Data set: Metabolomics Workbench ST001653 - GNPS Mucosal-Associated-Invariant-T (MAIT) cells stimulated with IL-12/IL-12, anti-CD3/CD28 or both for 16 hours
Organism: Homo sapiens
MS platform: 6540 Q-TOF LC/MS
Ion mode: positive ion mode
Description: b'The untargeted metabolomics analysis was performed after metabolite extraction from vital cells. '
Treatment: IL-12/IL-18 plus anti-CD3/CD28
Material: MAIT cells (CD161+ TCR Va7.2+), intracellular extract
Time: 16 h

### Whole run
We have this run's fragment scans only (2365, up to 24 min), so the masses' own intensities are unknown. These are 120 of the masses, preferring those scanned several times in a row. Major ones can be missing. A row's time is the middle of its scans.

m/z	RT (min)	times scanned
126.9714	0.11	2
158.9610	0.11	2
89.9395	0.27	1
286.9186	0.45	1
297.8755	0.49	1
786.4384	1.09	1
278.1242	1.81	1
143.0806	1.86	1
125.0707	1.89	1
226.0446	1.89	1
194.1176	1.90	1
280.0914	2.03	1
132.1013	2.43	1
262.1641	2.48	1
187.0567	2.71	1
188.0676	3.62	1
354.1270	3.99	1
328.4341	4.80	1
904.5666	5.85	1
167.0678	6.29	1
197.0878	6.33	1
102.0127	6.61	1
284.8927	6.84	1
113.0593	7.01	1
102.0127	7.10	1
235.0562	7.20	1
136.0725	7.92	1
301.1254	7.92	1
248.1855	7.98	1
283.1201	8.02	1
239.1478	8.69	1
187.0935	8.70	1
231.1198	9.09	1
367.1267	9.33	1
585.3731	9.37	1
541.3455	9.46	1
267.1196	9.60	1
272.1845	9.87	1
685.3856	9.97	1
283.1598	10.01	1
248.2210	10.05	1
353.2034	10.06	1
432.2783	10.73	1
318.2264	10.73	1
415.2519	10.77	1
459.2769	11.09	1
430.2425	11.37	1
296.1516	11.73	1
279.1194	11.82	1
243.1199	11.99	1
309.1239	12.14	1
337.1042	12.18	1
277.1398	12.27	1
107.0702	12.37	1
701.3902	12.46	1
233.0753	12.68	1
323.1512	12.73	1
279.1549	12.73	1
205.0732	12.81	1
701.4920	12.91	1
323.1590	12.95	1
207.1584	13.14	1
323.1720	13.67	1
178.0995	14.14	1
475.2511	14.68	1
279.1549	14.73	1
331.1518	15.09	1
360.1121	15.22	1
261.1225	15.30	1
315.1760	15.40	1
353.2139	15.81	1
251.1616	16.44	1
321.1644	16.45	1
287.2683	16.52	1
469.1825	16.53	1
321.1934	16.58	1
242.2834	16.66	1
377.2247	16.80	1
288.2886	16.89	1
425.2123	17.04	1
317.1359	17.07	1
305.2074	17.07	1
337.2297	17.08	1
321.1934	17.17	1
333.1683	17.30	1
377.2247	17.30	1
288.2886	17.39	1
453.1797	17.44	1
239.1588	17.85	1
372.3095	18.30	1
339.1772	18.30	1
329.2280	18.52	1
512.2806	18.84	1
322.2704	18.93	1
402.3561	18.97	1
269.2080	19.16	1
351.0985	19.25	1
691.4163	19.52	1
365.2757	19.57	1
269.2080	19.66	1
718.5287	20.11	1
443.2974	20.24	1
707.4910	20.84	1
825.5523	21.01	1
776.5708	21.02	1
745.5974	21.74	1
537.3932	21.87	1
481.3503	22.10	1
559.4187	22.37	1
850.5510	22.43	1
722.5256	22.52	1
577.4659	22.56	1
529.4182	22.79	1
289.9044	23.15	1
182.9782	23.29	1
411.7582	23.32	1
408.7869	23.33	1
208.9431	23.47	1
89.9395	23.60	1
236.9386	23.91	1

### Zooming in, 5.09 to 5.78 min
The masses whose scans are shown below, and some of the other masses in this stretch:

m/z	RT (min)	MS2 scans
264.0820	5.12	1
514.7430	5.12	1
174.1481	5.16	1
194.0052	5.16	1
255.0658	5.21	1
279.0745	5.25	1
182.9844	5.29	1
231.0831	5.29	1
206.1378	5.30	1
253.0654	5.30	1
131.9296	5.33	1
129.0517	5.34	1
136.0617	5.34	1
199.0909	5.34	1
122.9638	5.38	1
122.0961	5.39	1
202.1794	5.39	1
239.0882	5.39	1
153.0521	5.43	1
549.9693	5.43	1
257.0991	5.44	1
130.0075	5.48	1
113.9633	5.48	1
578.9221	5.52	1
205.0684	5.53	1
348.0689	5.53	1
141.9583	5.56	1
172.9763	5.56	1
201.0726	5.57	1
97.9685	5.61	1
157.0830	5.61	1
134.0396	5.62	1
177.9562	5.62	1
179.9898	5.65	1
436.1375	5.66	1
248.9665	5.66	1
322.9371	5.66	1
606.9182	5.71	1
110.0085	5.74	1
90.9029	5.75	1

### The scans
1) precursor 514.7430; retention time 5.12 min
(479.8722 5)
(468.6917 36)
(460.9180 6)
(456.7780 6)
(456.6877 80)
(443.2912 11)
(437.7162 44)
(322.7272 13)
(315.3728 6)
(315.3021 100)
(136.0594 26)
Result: Reads as inorganic or metal-containing ion.

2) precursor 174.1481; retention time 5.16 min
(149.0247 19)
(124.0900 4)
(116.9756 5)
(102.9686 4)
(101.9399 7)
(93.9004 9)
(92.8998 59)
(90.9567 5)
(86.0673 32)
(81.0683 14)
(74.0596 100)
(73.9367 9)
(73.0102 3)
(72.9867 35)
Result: Tentative composition C9H20NO2+. Some main peaks are unassigned, so the spectrum may be mixed.

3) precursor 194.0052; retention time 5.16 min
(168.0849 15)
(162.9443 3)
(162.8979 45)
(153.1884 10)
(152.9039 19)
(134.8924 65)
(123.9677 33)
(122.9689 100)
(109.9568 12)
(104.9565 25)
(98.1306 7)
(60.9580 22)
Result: Reads as inorganic or metal-containing ion.

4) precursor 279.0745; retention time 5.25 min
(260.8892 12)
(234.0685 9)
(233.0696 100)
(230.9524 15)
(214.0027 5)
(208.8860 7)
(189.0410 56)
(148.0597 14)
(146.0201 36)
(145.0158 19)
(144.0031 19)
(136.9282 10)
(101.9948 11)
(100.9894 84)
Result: Reads as metal adduct ion. A better scan would help confirm this.

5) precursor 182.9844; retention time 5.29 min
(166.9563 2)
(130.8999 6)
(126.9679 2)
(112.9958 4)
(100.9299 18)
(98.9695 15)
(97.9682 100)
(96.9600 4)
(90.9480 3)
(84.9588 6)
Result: Reads as inorganic or metal-containing ion.

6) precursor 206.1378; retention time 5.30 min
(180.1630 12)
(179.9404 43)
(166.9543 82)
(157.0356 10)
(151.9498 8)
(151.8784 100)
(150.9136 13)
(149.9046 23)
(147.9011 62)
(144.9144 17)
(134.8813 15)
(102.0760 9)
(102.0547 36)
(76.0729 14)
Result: Tentative composition C9H20NO4+. A better scan would help confirm this. Some main peaks are unassigned, so the spectrum may be mixed.

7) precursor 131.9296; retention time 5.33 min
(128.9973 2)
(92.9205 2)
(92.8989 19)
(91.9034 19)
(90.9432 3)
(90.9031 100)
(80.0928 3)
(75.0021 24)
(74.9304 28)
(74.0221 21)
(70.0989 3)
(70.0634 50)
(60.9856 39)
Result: Reads as inorganic or metal-containing ion.

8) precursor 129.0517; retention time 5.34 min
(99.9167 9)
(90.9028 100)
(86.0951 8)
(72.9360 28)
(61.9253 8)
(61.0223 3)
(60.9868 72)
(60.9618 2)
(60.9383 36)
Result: Reads as inorganic or metal-containing ion.

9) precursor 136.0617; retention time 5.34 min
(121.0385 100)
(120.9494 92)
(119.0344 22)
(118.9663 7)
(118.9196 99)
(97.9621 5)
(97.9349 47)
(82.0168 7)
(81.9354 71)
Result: The ion is C5H6N5+. Some main peaks are unassigned, so the spectrum may be mixed.

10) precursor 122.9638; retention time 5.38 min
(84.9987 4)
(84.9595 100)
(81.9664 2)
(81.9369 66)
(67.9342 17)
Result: Reads as inorganic or metal-containing ion.

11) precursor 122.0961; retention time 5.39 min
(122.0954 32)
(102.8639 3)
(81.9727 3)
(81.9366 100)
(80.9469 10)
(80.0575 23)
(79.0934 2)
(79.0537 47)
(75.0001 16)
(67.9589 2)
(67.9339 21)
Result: Tentative composition C8H12N+. Some main peaks are unassigned, so the spectrum may be mixed.

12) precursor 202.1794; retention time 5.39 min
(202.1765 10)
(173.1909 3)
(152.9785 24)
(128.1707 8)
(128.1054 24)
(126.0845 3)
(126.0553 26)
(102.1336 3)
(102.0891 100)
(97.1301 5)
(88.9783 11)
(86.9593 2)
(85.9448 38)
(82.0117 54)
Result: The ion is C11H24NO2+. A better scan would help confirm this. Some main peaks are unassigned, so the spectrum may be mixed.

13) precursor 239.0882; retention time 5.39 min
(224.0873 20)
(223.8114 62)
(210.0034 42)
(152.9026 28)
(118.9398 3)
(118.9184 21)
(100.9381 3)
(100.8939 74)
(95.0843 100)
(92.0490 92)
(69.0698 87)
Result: No confident match or formula.

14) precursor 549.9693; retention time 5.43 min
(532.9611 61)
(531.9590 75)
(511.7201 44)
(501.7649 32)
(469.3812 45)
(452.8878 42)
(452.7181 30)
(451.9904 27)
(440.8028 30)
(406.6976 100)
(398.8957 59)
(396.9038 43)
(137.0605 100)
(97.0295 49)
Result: Losses from the precursor: H2O to 531.9590, H3PO4 to 451.9904.

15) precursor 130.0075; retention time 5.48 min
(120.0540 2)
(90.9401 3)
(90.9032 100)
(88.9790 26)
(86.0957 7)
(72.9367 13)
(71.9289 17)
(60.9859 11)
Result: Reads as inorganic or metal-containing ion.

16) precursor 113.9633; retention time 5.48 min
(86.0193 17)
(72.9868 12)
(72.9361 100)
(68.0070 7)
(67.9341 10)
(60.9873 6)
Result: Reads as inorganic or metal-containing ion. A better scan would help confirm this.

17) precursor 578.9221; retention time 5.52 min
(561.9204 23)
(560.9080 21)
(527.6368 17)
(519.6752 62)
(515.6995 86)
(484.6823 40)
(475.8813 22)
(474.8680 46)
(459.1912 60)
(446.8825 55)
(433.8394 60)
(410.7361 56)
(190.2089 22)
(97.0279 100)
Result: Reads as inorganic or metal-containing ion.

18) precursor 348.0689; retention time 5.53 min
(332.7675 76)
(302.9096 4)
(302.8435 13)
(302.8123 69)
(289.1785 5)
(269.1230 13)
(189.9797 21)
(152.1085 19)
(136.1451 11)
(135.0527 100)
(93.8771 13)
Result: Tentative composition C10H15N5O7P+. A better scan would help confirm this. Some main peaks are unassigned, so the spectrum may be mixed.

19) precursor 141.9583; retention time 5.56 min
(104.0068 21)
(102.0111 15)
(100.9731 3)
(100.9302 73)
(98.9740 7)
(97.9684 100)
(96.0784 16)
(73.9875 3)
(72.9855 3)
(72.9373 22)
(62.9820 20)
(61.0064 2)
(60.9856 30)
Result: Reads as inorganic or metal-containing ion.

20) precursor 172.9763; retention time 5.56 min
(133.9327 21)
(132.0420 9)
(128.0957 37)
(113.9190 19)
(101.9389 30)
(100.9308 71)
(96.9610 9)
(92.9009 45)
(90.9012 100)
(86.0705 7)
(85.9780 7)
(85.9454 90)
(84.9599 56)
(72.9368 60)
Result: Reads as inorganic or metal-containing ion.

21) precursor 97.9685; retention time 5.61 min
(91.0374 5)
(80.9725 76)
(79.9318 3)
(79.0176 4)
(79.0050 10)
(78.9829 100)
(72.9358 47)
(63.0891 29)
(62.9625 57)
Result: Reads as inorganic or metal-containing ion. A better scan would help confirm this.

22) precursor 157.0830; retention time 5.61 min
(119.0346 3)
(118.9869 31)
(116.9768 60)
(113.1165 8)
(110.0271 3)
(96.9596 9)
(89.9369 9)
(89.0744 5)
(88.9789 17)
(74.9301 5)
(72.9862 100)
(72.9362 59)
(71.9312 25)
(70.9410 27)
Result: Reads as inorganic or metal-containing ion.

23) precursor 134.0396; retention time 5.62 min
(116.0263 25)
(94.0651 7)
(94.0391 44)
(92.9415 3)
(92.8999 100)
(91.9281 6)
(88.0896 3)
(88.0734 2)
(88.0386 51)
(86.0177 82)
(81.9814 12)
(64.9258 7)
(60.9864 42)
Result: Unknown.

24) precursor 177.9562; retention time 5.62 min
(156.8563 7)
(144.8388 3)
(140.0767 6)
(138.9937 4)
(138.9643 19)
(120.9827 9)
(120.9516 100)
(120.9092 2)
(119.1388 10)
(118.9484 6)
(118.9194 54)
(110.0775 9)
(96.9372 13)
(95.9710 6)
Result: Reads as inorganic or metal-containing ion.

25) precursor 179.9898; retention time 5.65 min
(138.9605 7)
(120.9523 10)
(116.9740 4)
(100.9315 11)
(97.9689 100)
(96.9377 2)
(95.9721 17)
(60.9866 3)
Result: Reads as inorganic or metal-containing ion.

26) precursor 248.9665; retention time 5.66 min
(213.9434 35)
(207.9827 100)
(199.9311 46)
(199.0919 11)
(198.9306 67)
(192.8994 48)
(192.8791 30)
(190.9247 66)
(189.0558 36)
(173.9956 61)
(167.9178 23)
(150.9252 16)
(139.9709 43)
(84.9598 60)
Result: Reads as inorganic or metal-containing ion.

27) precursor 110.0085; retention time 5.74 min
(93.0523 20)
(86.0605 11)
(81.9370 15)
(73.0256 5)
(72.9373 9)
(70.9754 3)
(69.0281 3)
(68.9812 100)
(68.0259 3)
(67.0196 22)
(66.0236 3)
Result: Reads as inorganic or metal-containing ion. A better scan would help confirm this.

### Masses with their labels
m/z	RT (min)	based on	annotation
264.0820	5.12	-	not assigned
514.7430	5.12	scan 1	probably an inorganic or metal-containing ion
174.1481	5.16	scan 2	tentatively C9H20NO2+ (the spectrum may be mixed)
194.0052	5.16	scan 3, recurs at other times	probably an inorganic or metal-containing ion (perhaps background, or a peak's tail)
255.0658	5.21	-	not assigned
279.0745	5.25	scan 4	probably a metal adduct ion
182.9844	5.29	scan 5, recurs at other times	probably an inorganic or metal-containing ion (perhaps background, or a peak's tail)
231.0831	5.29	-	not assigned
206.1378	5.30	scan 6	tentatively C9H20NO4+ (the spectrum may be mixed)
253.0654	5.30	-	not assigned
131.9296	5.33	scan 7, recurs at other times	probably an inorganic or metal-containing ion (perhaps background, or a peak's tail)
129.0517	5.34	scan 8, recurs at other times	probably an inorganic or metal-containing ion (perhaps background, or a peak's tail)
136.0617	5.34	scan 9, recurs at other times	probably C5H6N5+ (the spectrum may be mixed) (perhaps background, or a peak's tail)
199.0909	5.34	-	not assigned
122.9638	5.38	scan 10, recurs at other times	probably an inorganic or metal-containing ion (perhaps background, or a peak's tail)
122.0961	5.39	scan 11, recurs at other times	tentatively C8H12N+ (the spectrum may be mixed) (perhaps background, or a peak's tail)
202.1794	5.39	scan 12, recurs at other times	probably C11H24NO2+ (the spectrum may be mixed) (perhaps background, or a peak's tail)
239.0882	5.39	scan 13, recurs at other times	not assigned (perhaps background, or a peak's tail)
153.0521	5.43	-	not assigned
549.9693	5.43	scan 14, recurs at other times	not assigned (perhaps background, or a peak's tail)
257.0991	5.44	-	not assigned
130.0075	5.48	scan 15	probably an inorganic or metal-containing ion
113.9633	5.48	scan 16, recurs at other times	probably an inorganic or metal-containing ion (perhaps background, or a peak's tail)
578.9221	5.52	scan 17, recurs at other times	probably an inorganic or metal-containing ion (perhaps background, or a peak's tail)
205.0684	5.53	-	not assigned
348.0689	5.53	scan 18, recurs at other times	tentatively C10H15N5O7P+ (the spectrum may be mixed) (perhaps background, or a peak's tail)
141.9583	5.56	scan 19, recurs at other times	probably an inorganic or metal-containing ion (perhaps background, or a peak's tail)
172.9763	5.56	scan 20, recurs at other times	probably an inorganic or metal-containing ion (perhaps background, or a peak's tail)
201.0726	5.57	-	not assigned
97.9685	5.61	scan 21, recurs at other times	probably an inorganic or metal-containing ion (perhaps background, or a peak's tail)
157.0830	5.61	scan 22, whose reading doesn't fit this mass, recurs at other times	not assigned (perhaps background, or a peak's tail)
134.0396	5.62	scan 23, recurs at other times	not assigned (perhaps background, or a peak's tail)
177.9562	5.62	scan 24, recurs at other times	probably an inorganic or metal-containing ion (perhaps background, or a peak's tail)
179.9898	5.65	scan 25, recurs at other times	probably an inorganic or metal-containing ion (perhaps background, or a peak's tail)
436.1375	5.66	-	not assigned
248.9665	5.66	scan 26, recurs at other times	probably an inorganic or metal-containing ion (perhaps background, or a peak's tail)
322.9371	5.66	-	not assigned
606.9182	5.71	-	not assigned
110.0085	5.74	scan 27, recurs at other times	probably an inorganic or metal-containing ion (perhaps background, or a peak's tail)
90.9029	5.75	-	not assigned